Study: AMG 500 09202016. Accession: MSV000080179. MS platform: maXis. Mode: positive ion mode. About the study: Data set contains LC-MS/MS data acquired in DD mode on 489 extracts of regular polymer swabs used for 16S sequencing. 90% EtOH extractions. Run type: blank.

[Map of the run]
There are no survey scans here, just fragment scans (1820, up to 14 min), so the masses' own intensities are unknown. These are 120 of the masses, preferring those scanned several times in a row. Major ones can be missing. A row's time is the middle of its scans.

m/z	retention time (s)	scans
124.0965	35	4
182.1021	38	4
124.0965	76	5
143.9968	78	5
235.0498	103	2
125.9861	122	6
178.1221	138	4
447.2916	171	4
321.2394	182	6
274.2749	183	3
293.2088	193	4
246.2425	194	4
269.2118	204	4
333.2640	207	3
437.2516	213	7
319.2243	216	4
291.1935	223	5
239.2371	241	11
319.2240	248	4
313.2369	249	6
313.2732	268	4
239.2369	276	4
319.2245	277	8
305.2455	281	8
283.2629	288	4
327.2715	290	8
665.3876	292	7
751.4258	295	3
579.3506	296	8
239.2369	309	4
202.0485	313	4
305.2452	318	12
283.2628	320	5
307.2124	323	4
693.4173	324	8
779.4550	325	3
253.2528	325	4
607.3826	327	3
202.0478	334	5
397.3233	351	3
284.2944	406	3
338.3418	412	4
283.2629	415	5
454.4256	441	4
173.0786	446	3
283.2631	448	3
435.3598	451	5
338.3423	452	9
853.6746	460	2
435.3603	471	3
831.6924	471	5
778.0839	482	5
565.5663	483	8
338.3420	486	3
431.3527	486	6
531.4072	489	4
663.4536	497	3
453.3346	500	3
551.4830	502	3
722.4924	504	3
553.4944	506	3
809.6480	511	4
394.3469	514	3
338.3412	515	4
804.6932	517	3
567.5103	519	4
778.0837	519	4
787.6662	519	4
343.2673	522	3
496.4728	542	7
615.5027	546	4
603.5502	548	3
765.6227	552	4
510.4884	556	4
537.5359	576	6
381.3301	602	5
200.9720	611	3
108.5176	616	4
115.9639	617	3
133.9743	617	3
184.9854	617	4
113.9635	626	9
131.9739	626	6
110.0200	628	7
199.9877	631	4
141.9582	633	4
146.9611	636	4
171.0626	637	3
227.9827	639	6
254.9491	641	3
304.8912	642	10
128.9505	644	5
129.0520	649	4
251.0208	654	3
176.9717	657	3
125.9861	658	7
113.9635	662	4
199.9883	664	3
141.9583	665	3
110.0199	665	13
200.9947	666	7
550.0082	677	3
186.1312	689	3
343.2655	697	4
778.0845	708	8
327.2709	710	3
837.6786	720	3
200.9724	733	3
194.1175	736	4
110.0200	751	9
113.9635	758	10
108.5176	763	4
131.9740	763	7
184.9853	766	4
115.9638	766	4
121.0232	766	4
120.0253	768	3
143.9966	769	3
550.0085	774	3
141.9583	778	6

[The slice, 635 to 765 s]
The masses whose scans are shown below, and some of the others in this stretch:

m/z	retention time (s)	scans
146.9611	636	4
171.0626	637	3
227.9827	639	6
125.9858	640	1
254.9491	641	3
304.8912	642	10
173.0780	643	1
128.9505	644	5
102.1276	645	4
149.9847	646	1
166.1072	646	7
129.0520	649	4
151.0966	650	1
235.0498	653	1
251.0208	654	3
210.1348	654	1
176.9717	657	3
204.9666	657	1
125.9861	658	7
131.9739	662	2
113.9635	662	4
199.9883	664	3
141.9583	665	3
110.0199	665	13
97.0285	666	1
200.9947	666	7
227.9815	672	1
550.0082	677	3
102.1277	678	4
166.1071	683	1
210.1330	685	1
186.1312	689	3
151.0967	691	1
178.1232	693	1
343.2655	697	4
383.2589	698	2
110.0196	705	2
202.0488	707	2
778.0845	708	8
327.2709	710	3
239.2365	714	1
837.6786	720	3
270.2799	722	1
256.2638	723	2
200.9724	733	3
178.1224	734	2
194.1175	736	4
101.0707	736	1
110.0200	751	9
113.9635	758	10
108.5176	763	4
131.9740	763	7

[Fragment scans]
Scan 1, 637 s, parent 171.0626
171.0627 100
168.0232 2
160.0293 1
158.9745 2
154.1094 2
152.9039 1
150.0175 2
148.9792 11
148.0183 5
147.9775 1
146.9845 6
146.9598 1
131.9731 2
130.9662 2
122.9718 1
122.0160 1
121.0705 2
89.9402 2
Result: Not annotated.

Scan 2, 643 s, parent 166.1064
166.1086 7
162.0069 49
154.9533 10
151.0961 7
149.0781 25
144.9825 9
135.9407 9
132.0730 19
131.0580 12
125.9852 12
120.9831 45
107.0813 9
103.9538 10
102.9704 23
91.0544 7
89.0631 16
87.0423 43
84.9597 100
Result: Best ion formula, uncertain: C6H16NO4+. The call may need more than this one scan. Some main peaks are unassigned, so the spectrum may be mixed.

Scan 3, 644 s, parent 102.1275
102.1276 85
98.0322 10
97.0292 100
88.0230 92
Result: Best ion formula, uncertain: C6H16N+. Some main peaks are unassigned, so the spectrum may be mixed.

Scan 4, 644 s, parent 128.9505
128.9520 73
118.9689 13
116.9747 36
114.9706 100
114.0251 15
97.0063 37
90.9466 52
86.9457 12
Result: Probably not a sample metabolite as such: iron adduct ion, FeC2H3NO2+. Confidence 0.96.

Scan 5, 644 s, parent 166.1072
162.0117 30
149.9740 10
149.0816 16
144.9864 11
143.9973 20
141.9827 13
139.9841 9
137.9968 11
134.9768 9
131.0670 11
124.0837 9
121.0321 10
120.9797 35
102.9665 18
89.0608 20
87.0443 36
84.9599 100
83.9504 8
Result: Best ion formula, uncertain: C6H16NO4+. The call may need more than this one scan. Some main peaks are unassigned, so the spectrum may be mixed.

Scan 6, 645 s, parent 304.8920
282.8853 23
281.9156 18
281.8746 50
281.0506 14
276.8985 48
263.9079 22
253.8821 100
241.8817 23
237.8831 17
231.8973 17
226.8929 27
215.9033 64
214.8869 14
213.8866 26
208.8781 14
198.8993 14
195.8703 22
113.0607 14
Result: Reads as inorganic or metal-containing ion. A better scan would help confirm this. Confidence 0.78.

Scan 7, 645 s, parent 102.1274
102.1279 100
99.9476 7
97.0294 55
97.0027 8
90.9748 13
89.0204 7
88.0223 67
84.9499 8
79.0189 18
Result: Best ion formula, uncertain: C6H16N+. The call may need more than this one scan. Some main peaks are unassigned, so the spectrum may be mixed.

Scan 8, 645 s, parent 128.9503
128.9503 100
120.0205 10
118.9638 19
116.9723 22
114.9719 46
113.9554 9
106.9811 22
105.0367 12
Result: The ion is C2H3Cl2O2+. A better scan would help confirm this. Some main peaks are unassigned, so the spectrum may be mixed.

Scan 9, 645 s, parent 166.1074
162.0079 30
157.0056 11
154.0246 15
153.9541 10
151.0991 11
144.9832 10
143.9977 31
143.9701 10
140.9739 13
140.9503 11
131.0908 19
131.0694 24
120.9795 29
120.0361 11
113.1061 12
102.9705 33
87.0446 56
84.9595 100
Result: Best ion formula, uncertain: C6H16NO4+. The call may need more than this one scan. Some main peaks are unassigned, so the spectrum may be mixed.

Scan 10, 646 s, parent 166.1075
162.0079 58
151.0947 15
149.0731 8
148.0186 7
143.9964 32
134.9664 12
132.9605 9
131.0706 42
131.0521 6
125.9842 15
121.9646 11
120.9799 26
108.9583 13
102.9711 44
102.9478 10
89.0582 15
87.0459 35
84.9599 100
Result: Best ion formula, uncertain: C6H16NO4+. The call may need more than this one scan. Some main peaks are unassigned, so the spectrum may be mixed.

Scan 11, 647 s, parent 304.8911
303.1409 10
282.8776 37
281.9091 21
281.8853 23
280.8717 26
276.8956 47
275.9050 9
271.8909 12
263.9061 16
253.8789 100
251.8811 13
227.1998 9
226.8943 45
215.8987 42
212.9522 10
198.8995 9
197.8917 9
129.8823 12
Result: Reads as inorganic or metal-containing ion. A better scan would help confirm this. Confidence 0.77.

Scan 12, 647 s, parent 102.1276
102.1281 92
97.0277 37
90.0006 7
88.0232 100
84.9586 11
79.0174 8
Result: Best ion formula, uncertain: C6H16N+. The call may need more than this one scan. Some main peaks are unassigned, so the spectrum may be mixed.

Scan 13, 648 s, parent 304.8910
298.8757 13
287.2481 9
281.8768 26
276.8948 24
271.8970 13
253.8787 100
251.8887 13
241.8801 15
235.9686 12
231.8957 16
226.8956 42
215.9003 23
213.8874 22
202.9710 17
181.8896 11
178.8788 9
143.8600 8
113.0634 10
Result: Reads as inorganic or metal-containing ion. A better scan would help confirm this. Confidence 0.78.

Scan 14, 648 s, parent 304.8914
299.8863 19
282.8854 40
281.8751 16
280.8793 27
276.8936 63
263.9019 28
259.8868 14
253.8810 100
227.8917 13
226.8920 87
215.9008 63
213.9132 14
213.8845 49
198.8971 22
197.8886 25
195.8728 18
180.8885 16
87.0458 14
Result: Reads as inorganic or metal-containing ion. A better scan would help confirm this. Confidence 0.78.

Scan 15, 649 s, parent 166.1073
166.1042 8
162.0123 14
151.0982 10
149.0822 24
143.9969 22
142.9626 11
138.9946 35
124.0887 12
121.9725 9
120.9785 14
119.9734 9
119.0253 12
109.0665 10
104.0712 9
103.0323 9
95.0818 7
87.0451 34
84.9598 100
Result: Low-mass fragments fit 104.0712 C4H10NO2+.

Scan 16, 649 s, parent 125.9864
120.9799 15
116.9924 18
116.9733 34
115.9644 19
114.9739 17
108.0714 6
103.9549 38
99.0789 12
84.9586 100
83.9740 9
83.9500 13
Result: Reads as inorganic or metal-containing ion. A better scan would help confirm this. Confidence 0.75.

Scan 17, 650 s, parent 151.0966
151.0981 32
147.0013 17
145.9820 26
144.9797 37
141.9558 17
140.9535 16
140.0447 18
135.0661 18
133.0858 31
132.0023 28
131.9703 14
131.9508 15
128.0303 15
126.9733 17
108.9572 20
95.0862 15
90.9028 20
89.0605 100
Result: Ion C6H15O4+, likely [M+H]+ of C6H14O4; structure open. Some main peaks are unassigned, so the spectrum may be mixed.

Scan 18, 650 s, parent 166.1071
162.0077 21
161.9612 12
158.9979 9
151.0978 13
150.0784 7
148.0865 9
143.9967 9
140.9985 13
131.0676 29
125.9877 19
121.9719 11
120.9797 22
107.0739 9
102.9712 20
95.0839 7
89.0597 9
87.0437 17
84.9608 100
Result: Best ion formula, uncertain: C6H16NO4+. The call may need more than this one scan. Some main peaks are unassigned, so the spectrum may be mixed.

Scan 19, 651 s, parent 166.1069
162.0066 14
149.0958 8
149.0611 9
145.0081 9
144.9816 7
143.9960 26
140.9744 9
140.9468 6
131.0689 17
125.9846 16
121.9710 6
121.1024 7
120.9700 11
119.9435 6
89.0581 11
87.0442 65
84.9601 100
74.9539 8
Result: Best ion formula, uncertain: C6H16NO4+. The call may need more than this one scan. Some main peaks are unassigned, so the spectrum may be mixed.

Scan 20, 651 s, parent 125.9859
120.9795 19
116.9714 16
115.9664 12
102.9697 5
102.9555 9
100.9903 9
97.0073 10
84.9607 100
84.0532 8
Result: Reads as inorganic or metal-containing ion. Confidence 0.80.

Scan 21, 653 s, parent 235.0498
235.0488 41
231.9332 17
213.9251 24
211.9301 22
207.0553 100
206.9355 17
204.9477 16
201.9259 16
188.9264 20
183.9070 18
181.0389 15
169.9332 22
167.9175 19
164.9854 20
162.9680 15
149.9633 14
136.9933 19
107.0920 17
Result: Neutral losses: CO to 207.0553.

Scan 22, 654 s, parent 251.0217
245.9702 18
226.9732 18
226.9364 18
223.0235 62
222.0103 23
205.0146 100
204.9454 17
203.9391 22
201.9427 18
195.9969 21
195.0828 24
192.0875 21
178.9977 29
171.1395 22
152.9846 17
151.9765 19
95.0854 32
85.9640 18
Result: Low-mass fragments fit 95.0854 C7H11+.

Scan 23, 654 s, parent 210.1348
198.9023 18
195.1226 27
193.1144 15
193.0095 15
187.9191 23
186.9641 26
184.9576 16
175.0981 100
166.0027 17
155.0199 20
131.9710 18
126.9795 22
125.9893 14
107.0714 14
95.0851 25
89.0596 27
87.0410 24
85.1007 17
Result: Neutral losses: H2O + NH3 to 175.0981. Low-mass fragments fit 89.0596 C4H9O2+, 85.1007 C6H13+.

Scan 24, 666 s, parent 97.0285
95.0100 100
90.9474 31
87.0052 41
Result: Ion C5H5O2+, likely [M+H]+ of C5H4O2; structure open.

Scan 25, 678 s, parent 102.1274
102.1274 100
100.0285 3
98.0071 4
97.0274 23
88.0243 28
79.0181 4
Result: Best ion formula, uncertain: C6H16N+. A better scan would help confirm this.

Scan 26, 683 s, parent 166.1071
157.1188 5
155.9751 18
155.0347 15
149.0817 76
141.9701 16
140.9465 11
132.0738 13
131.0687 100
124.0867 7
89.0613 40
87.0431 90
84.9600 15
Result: Best ion formula, uncertain: C6H16NO4+. The call may need more than this one scan.

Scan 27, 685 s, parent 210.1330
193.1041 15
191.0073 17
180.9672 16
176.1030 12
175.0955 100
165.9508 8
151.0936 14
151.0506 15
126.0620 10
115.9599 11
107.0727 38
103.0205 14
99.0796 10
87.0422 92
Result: Best ion formula, uncertain: C8H20NO5+. The call may need more than this one scan.

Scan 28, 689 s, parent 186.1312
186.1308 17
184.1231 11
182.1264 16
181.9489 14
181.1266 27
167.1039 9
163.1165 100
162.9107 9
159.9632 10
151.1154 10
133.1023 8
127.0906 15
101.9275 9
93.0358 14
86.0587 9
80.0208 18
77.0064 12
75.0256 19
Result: Unknown.

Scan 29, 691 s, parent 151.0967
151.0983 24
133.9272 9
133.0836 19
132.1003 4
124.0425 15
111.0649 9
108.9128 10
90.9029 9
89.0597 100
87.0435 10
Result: Ion C6H15O4+, likely [M+H]+ of C6H14O4; structure open. Confidence 0.99. Class: Organooxygen compounds.
Peak assignments:
87.0435: C4H7O2+
89.0597: C4H9O2+ (C2H6O2 lost)
Possible structures for C6H14O4 [M+H]+ (probability):
Triethylene glycol, OCCOCCOCCO, p=0.46
1,2-bis(methoxymethoxy)ethane, COCOCCOCOC, p=0.03
something else, p=0.51

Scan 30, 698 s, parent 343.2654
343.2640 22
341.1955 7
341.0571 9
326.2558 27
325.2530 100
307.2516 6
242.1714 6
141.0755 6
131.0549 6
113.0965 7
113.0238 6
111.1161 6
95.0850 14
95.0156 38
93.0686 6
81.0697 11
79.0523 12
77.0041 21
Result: Neutral losses: H2O to 325.2530. Low-mass fragments fit 113.0965 C7H13O+, 113.0238 C5H5O3+, 111.1161 C8H15+, 95.0850 C7H11+, 81.0697 C6H9+.

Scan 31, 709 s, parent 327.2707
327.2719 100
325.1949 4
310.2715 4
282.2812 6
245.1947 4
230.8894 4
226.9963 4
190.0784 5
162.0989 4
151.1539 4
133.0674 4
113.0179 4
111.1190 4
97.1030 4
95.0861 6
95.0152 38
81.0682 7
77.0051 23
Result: Low-mass fragments fit 95.0861 C7H11+.

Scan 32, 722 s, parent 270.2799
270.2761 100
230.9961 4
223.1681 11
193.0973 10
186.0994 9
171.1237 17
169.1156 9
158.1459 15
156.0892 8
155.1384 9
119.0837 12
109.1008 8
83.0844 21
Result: Low-mass fragments fit 83.0844 C6H11+.

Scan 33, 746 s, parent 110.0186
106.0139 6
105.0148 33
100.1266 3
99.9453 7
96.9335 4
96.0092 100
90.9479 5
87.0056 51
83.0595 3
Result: Reads as inorganic or metal-containing ion. A better scan would help confirm this. Confidence 0.73.

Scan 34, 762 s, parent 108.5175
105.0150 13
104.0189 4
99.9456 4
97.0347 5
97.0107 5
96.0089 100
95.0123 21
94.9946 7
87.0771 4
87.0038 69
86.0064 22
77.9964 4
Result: No annotation.

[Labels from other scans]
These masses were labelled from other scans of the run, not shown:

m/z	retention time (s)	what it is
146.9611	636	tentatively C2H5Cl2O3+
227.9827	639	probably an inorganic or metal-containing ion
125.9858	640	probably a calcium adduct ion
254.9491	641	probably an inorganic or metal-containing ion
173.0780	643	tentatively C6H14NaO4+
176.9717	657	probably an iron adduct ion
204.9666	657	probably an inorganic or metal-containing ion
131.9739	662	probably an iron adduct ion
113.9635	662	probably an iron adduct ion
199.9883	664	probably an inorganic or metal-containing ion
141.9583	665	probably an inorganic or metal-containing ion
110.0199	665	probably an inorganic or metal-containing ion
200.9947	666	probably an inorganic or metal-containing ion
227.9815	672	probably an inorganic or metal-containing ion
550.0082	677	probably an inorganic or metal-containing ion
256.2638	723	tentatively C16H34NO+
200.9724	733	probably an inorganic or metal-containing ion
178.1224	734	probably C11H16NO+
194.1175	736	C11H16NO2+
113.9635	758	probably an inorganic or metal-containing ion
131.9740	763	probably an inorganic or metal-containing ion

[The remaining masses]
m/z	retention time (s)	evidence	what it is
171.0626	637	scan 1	unassigned
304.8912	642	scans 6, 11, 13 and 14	probably an inorganic or metal-containing ion
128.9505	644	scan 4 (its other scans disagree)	probably an iron adduct ion
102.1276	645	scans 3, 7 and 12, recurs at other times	tentatively C6H16N+ (the spectrum may be mixed) (perhaps background, or a peak's tail)
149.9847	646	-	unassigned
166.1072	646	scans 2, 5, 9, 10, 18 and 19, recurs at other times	tentatively C6H16NO4+ (the spectrum may be mixed) (perhaps background, or a peak's tail)
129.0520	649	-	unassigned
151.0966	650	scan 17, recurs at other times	probably C6H14O4 [M+H]+ (the spectrum may be mixed) (perhaps background, or a peak's tail)
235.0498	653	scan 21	unassigned
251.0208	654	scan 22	unassigned
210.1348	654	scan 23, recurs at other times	unassigned (perhaps background, or a peak's tail)
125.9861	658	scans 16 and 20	probably an inorganic or metal-containing ion
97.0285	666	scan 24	probably C5H4O2 [M+H]+
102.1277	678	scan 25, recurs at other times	tentatively C6H16N+ (perhaps background, or a peak's tail)
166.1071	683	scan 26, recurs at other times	tentatively C6H16NO4+ (perhaps background, or a peak's tail)
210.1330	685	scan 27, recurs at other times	tentatively C8H20NO5+ (perhaps background, or a peak's tail)
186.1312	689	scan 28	unassigned
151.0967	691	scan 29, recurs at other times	probably C6H14O4 [M+H]+ (perhaps background, or a peak's tail)
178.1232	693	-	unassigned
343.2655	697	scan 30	unassigned
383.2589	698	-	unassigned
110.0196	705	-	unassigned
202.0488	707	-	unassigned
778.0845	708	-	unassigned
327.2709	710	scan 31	unassigned
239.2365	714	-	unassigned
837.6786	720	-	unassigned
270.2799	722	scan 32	unassigned
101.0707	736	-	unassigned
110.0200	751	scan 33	probably an inorganic or metal-containing ion
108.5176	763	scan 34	unassigned